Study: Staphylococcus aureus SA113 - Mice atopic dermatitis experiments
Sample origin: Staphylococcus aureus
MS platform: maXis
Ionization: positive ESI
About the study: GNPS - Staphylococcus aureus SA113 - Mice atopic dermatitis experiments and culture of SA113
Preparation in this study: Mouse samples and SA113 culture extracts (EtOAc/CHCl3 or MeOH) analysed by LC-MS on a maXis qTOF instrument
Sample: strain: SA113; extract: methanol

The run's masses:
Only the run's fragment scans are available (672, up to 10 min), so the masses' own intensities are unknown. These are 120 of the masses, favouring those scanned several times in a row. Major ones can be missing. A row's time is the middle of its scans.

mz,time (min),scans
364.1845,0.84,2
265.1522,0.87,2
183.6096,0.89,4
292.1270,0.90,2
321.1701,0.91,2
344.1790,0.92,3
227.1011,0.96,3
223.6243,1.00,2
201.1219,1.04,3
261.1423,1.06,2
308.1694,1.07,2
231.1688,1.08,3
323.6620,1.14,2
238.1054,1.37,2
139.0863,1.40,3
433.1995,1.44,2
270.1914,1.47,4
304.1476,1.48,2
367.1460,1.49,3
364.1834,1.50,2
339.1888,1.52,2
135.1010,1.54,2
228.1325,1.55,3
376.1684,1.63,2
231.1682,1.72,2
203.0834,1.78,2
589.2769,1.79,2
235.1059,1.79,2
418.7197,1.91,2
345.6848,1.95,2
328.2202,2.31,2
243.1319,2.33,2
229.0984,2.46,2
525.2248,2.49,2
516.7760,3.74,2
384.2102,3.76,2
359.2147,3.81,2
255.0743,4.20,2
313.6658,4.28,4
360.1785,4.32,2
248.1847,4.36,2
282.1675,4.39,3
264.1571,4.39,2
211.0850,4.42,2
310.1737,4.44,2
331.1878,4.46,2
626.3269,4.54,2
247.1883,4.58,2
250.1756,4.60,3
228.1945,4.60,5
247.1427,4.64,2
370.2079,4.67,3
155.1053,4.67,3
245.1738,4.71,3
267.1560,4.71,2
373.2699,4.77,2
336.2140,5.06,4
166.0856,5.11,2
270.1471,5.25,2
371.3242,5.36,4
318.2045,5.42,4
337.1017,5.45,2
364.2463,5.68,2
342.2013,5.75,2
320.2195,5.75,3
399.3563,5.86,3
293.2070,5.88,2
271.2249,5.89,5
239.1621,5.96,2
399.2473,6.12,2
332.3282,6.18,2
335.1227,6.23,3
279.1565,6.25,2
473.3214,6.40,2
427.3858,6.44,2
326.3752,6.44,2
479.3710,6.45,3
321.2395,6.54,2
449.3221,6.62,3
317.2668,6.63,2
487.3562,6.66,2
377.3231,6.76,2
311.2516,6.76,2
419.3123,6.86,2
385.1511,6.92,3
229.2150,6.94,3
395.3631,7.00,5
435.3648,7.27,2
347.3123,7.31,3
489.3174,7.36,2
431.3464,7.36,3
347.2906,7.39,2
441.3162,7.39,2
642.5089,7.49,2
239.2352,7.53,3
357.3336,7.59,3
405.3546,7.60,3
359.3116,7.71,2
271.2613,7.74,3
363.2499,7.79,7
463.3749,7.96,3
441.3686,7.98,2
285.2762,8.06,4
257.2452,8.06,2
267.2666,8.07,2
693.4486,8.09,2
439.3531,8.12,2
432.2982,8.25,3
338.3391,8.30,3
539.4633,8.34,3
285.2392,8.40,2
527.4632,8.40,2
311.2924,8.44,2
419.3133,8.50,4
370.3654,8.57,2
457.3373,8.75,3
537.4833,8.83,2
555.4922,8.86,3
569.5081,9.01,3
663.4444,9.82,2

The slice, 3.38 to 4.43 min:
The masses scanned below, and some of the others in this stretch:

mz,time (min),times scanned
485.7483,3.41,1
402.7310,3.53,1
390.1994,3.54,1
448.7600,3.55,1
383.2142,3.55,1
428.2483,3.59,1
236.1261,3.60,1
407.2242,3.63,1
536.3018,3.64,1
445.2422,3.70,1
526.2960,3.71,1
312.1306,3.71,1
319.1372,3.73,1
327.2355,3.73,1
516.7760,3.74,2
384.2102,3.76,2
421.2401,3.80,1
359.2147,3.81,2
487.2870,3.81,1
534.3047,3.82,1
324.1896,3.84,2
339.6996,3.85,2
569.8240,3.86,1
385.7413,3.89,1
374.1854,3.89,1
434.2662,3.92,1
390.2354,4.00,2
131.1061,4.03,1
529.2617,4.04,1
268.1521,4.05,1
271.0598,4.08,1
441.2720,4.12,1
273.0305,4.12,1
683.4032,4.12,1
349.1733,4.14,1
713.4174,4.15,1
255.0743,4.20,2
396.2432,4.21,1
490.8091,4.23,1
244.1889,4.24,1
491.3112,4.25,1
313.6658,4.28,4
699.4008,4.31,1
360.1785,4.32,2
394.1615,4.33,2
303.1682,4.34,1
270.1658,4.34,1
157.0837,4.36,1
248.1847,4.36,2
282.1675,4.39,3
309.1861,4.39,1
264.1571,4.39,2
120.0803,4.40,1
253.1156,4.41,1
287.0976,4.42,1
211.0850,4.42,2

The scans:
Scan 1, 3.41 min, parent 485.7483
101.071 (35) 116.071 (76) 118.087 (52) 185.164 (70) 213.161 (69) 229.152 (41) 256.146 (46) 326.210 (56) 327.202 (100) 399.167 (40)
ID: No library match. Formula: undetermined. Low-mass fragments fit 118.087 C5H12NO2+, 116.071 C5H10NO2+, 101.071 C4H9N2O+.

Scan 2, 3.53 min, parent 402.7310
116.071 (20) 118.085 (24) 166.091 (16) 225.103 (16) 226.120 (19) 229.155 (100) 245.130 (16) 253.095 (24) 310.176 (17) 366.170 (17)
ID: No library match. Formula: undetermined. Low-mass fragments fit 118.085 C5H12NO2+, 116.071 C5H10NO2+.

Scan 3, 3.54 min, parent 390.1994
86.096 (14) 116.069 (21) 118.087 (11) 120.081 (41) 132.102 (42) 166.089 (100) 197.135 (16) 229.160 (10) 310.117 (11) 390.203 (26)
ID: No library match. Formula: undetermined. Low-mass fragments fit 118.087 C5H12NO2+, 86.096 C5H12N+.

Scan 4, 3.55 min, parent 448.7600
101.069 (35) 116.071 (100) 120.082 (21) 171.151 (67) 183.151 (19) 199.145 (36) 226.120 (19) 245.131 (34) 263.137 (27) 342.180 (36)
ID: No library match. Formula: undetermined. Low-mass fragments fit 120.082 C8H10N+, 116.071 C5H10NO2+.

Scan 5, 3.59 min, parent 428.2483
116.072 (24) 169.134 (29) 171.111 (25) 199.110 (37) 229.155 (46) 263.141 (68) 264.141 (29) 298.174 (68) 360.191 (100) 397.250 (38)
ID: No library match. Formula: undetermined. Neutral losses: C5H8 to 360.191. Low-mass fragments fit 116.072 C5H10NO2+.

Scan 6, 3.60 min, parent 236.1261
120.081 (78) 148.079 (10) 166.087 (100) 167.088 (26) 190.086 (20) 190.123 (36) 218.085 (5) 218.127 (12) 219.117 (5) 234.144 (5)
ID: Tentative composition C13H18NO3+. Class: Carboxylic acids and derivatives.
Peak assignments:
  120.081 C8H10N+
  166.087 C9H12NO2+ (loss of C4H6O)
  190.086 C11H12NO2+ (loss of C2H6O)
  190.123 C12H16NO+ (loss of CH2O2)
Chance of each structure for C13H17NO3 [M+H]+:
  2-(2-methylpropanoylamino)-3-phenylpropanoic acid, CC(C)C(=O)NC(Cc1ccccc1)C(=O)O 0.29
  Phe-C4:0, CCCC(=O)NC(Cc1ccccc1)C(=O)O 0.16
  not listed 0.55

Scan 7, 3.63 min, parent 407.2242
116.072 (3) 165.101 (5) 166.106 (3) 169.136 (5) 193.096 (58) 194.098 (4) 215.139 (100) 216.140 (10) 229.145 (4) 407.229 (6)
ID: Likely formula C20H30N4O5 ([M+H]+, ion C20H31N4O5+).
Peak assignments:
  165.101 C9H13N2O+
  169.136 C9H17N2O+
  193.096 C10H13N2O2+
  215.139 C10H19N2O3+
  216.140 C14H18NO+
  407.229 C20H31N4O5+ (precursor)

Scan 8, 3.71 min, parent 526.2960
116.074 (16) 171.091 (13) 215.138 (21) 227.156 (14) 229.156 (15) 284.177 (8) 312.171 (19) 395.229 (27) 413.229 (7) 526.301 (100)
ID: Tentative composition C23H40N7O7+. This spectrum alone may not be enough to confirm it.
Peak assignments:
  171.091 C11H11N2+
  227.156 C15H19N2+
  229.156 C11H21N2O3+
  284.177 C17H22N3O+
  526.301 C23H40N7O7+ (precursor)
Chance of each structure for C23H39N7O7 [M+H]+:
  NCCCCC(NC(=O)CNC(=O)C1CCCN1)C(=O)N1CCCC1C(=O)NC(CCC(N)=O)C(=O)O (in silico) 0.11
  not listed 0.89

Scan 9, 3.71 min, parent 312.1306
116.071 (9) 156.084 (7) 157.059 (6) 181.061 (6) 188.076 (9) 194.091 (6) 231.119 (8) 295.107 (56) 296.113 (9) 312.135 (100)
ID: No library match. Formula: undetermined. Neutral losses: NH3 to 295.107. Low-mass fragments fit 116.071 C5H10NO2+.

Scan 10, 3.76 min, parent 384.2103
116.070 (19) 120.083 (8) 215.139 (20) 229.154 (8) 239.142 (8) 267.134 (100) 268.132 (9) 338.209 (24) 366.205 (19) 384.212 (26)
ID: Tentative composition C18H30N3O6+.
Peak assignments:
  116.070 C5H10NO2+
  215.139 C10H19N2O3+
  229.154 C11H21N2O3+
  267.134 C13H19N2O4+
  338.209 C17H28N3O4+ (loss of CH2O2)
  366.205 C18H28N3O5+ (loss of H2O)
  384.212 C18H30N3O6+ (precursor)

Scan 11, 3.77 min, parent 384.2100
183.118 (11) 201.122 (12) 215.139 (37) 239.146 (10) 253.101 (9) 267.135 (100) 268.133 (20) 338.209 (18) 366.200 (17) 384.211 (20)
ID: Tentative composition C18H30N3O6+.
Peak assignments:
  183.118 C14H15+
  201.122 C9H17N2O3+
  215.139 C10H19N2O3+
  239.146 C17H19O+
  267.135 C13H19N2O4+
  268.133 C17H18NO2+
  338.209 C17H28N3O4+ (loss of CH2O2)
  366.200 C18H28N3O5+ (loss of H2O)
  384.211 C18H30N3O6+ (precursor)

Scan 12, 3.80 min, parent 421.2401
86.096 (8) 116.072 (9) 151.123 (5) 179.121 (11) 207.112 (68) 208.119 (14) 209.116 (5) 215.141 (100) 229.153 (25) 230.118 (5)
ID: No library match. Formula: undetermined. Low-mass fragments fit 116.072 C5H10NO2+, 86.096 C5H12N+.

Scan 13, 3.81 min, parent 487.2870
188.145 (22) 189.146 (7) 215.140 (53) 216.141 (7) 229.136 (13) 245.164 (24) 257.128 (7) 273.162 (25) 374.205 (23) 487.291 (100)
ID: Tentative composition C26H39N4O5+.
Peak assignments:
  188.145 C13H18N+
  215.140 C10H19N2O3+
  229.136 C14H17N2O+
  245.164 C15H21N2O+
  257.128 C15H17N2O2+
  273.162 C16H21N2O2+
  374.205 C20H28N3O4+
  487.291 C26H39N4O5+ (precursor)

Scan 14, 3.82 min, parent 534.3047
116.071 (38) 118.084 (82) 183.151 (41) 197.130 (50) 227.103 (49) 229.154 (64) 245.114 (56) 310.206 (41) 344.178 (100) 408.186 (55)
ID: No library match. Formula: undetermined. Low-mass fragments fit 116.071 C5H10NO2+.

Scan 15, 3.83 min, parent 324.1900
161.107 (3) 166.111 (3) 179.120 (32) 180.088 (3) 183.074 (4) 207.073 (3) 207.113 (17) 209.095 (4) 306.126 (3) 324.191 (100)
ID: Likely formula C16H25N3O4 ([M+H]+, ion C16H26N3O4+). This scan alone may not settle the call.
Peak assignments:
  161.107 C10H13N2+
  179.120 C10H15N2O+
  207.113 C11H15N2O2+
  324.191 C16H26N3O4+ (precursor)

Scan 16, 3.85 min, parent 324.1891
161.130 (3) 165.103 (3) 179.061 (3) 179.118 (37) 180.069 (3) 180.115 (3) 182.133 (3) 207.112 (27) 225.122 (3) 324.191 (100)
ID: Likely formula C16H25N3O4 ([M+H]+, ion C16H26N3O4+).
Peak assignments:
  161.130 C7H17N2O2+
  165.103 C9H13N2O+
  179.118 C10H15N2O+
  207.112 C11H15N2O2+
  225.122 C11H17N2O3+ (loss of C5H9NO)
  324.191 C16H26N3O4+ (precursor)

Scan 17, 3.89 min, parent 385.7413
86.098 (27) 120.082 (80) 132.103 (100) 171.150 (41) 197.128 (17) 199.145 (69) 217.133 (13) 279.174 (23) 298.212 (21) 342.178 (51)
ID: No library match. Formula: undetermined. Low-mass fragments fit 120.082 C8H10N+, 86.098 C5H12N+.

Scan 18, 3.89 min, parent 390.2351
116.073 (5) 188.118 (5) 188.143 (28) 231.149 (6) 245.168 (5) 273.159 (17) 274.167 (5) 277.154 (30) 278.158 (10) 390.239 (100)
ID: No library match. Formula: undetermined.

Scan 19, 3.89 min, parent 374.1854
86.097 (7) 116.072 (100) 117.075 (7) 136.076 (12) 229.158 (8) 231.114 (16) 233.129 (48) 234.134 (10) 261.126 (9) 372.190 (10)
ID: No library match. Formula: undetermined. Low-mass fragments fit 116.072 C5H10NO2+, 86.097 C5H12N+.

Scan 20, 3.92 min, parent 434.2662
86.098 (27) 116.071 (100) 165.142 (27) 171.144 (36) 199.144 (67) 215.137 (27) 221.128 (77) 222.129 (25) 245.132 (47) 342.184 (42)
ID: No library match. Formula: undetermined. Low-mass fragments fit 116.071 C5H10NO2+, 86.098 C5H12N+.

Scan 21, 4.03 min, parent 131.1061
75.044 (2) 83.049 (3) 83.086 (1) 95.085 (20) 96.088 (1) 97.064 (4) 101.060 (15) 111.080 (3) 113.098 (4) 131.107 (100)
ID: Likely formula C7H14O2 ([M+H]+, ion C7H15O2+).
Peak assignments:
  75.044 C3H7O2+ (loss of C4H8)
  83.049 C5H7O+
  83.086 C6H11+ (loss of CH4O2)
  95.085 C7H11+ (loss of 2 H2O)
  97.064 C6H9O+
  101.060 C5H9O2+ (loss of C2H6)
  113.098 C7H13O+ (loss of H2O)
  131.107 C7H15O2+ (precursor)
Chance of each structure for C7H14O2 [M+H]+:
  CCC(C)CCC(=O)O 0.05
  5-methylhexanoic acid, CC(C)CCCC(=O)O 0.04
  Heptanoate, CCCCCCC(=O)O 0.04
  not listed 0.87

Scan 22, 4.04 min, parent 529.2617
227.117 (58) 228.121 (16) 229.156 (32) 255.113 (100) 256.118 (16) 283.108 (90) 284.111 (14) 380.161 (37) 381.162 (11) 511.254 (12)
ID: Tentative composition C27H37N4O7+. This ion alone may not settle the call.
Peak assignments:
  227.117 C14H15N2O+
  229.156 C11H21N2O3+
  255.113 C15H15N2O2+
  283.108 C16H15N2O3+
  380.161 C21H22N3O4+
  511.254 C27H35N4O6+ (loss of H2O)

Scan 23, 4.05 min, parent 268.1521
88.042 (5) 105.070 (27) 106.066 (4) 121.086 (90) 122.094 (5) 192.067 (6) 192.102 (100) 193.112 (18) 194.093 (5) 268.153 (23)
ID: [M+H]+ of C14H21NO4, probably Ambenoxan, COCCOCCNCC1COc2ccccc2O1.
Peak assignments:
  105.070 C8H9+
  106.066 C7H8N+
  121.086 C5H13O3+
  192.102 C11H14NO2+ (piece *CCNCC1COc2ccccc2O1)
  268.153 C14H22NO4+ (precursor)
Chance of each structure for C14H21NO4 [M+H]+:
  Ambenoxan, COCCOCCNCC1COc2ccccc2O1 0.77
  not listed 0.23

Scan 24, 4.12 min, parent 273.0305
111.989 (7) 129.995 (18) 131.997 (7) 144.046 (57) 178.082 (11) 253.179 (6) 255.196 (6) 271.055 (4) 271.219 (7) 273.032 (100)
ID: Tentative composition C13H9N2O3S+. Class: Indoles and derivatives.
Peak assignments:
  129.995 C4H4NO2S+
  144.046 C9H6NO+
  273.032 C13H9N2O3S+ (precursor)
Chance of each structure for C13H8N2O3S [M+H]+:
  Indolokine A5, O=C(O)c1csc(C(=O)c2c[nH]c3ccccc23)n1 0.44
  not listed 0.56

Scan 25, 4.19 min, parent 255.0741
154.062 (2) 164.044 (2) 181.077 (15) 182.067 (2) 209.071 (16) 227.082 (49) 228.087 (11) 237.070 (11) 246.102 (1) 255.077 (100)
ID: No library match. Formula: undetermined. Neutral losses: CO to 227.082, CH2O2 to 209.071, C2H2O3 to 181.077.

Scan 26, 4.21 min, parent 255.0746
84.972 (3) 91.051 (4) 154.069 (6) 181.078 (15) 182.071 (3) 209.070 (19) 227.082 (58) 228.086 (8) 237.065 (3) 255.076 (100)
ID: Likely formula C14H10N2O3 ([M+H]+, ion C14H11N2O3+).
Peak assignments:
  181.078 C12H9N2+ (loss of C2H2O3)
  209.070 C13H9N2O+ (loss of CH2O2)
  227.082 C13H11N2O2+ (loss of CO)
  237.065 C14H9N2O2+ (loss of H2O)
  255.076 C14H11N2O3+ (precursor)
Chance of each structure for C14H10N2O3 [M+H]+:
  9H-Pyrido(3,4-b)indole-3-carboxylic acid, 1-acetyl-, CC(=O)c1nc(C(=O)O)cc2c1[nH]c1ccccc12 0.15
  O=C(O)c1cc2c([nH]c3ccccc32)c(C=CO)n1 (in silico) 0.10
  not listed 0.75

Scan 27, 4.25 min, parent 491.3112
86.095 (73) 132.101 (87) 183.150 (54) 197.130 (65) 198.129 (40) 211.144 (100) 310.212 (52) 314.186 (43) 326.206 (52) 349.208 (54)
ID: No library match. Formula: undetermined. Low-mass fragments fit 86.095 C5H12N+.

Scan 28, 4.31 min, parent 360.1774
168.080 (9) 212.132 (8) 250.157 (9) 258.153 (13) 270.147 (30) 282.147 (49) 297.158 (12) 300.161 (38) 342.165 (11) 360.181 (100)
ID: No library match. Formula: undetermined. Neutral losses: C2H4O2 to 300.161.

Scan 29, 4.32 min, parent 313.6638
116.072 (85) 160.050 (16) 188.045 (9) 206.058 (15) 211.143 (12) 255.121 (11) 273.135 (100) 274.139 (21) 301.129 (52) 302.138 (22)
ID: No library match. Formula: undetermined.

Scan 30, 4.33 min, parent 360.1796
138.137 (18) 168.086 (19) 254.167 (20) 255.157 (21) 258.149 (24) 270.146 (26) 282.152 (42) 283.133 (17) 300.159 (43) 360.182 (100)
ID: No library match. Formula: undetermined.

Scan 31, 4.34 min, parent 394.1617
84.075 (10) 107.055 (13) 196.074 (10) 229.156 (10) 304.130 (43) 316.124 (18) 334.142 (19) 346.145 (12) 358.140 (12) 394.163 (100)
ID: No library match. Candidate ion formulas, none certain: C15H28N3O7S+, score 0.08. Neutral losses: C2H4O2 to 334.142.

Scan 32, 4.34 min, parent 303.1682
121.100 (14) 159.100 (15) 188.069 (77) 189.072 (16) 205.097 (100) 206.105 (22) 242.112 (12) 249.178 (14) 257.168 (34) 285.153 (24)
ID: Tentative composition C17H23N2O3+.

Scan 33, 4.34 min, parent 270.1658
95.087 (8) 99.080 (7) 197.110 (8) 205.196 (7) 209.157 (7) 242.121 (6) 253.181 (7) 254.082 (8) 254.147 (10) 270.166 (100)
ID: The ion is C12H25NNaO4+. This ion alone may not settle the call.

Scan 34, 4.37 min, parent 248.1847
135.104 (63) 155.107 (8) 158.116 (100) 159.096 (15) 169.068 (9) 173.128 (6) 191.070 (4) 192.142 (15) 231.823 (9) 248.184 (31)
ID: Likely formula C12H25NO4 ([M+H]+, ion C12H26NO4+). This scan alone may not settle the call.
Peak assignments:
  155.107 C9H15O2+
  158.116 C8H16NO2+ (loss of C4H10O2)
  248.184 C12H26NO4+ (precursor)

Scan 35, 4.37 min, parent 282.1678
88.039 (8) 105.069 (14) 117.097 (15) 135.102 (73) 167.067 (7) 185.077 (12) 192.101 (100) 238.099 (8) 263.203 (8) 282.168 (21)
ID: Tentative composition C15H24NO4+.
Peak assignments:
  88.039 C3H6NO2+
  105.069 C8H9+
  135.102 C6H15O3+
  192.101 C11H14NO2+ (loss of C4H10O2)
  282.168 C15H24NO4+ (precursor)

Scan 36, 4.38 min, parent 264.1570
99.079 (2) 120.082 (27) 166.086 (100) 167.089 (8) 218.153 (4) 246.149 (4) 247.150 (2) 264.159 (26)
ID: Level 3: C15H21NO3 | [M+H]+ | Phe-C6:0 or isomer | CCCCCC(=O)NC(Cc1ccccc1)C(=O)O.
Peak assignments:
  99.079 C6H11O+
  120.082 C8H10N+
  166.086 C9H12NO2+ (loss of C6H10O)
  218.153 C14H20NO+ (loss of CH2O2)
  264.159 C15H22NO3+ (precursor)

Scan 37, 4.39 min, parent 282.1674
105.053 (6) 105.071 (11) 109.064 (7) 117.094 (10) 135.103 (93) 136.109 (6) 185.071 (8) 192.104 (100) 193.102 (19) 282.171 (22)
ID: Likely formula C15H23NO4 ([M+H]+, ion C15H24NO4+).
Peak assignments:
  105.071 C8H9+
  109.064 C7H9O+
  135.103 C6H15O3+
  192.104 C11H14NO2+ (loss of C4H10O2)
  193.102 C15H13+
  282.171 C15H24NO4+ (precursor)
Chance of each structure for C15H23NO4 [M+H]+:
  CCOCCOCCOC(=O)NCCc1ccccc1 (in silico) 0.11
  not listed 0.89

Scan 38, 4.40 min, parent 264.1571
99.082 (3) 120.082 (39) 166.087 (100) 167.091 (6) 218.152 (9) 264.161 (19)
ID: Neutral formula C15H21NO3 ([M+H]+); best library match Phe-C6:0, SMILES CCCCCC(=O)NC(Cc1ccccc1)C(=O)O.
Peak assignments:
  99.082 C6H11O+ (piece *C(=O)CCCCC)
  120.082 C8H10N+ phenylalanine immonium
  166.087 C9H12NO2+ (piece *NC(Cc1ccccc1)C(=O)O)
  264.161 C15H22NO3+ (precursor)

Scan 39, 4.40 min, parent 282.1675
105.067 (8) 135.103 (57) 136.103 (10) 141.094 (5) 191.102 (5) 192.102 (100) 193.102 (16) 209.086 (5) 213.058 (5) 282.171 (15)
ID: Tentative composition C15H24NO4+. This ion alone may not settle the call.
Peak assignments:
  135.103 C6H15O3+
  192.102 C11H14NO2+ (loss of C4H10O2)
  193.102 C15H13+
  282.171 C15H24NO4+ (precursor)

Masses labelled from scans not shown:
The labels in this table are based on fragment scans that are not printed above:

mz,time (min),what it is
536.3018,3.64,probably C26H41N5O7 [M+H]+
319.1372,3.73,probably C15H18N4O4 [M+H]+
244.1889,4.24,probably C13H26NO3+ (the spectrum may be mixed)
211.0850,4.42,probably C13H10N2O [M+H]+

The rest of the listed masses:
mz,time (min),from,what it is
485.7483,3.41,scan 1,unlabelled
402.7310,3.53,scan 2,unlabelled
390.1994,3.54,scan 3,unlabelled
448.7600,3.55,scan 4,unlabelled
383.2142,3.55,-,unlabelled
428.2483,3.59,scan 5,unlabelled
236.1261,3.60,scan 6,tentatively C13H18NO3+
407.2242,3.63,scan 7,probably C20H30N4O5 [M+H]+
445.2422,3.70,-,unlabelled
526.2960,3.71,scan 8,tentatively C23H40N7O7+
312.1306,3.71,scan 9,unlabelled
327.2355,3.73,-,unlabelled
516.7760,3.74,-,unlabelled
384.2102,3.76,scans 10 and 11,tentatively C18H30N3O6+
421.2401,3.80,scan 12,unlabelled
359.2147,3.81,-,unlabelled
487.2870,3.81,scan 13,tentatively C26H39N4O5+
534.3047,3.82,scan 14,unlabelled
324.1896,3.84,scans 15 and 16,probably C16H25N3O4 [M+H]+
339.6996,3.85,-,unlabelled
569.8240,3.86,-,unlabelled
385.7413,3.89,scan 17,unlabelled
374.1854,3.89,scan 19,unlabelled
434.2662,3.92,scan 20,unlabelled
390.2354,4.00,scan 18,unlabelled
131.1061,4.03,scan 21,probably C7H14O2 [M+H]+
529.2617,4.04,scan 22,tentatively C27H37N4O7+
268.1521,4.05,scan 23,"likely Ambenoxan, C14H21NO4 [M+H]+"
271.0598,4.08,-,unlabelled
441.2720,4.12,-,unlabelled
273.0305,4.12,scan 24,tentatively C13H9N2O3S+
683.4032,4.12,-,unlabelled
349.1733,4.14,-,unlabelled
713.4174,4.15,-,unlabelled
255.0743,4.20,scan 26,probably C14H10N2O3 [M+H]+
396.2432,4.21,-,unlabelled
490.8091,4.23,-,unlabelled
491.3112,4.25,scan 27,unlabelled
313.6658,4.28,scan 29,unlabelled
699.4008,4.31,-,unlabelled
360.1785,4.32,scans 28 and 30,unlabelled
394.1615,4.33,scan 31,unlabelled
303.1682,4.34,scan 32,tentatively C17H23N2O3+
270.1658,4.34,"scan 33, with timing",probably [M+Na]+ of the molecule that gives 248.1847 (C12H25NO4)
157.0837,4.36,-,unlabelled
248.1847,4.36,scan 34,probably C12H25NO4 [M+H]+
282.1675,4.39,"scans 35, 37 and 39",probably C15H23NO4 [M+H]+
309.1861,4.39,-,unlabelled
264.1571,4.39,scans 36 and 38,"putatively Phe-C6:0, C15H21NO3 [M+H]+"
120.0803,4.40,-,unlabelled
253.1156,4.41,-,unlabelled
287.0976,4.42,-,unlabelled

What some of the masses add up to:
- At 4.36 min, 2 masses probably come from one molecule, C12H25NO4: 248.1847 [M+H]+ and 270.1658 [M+Na]+.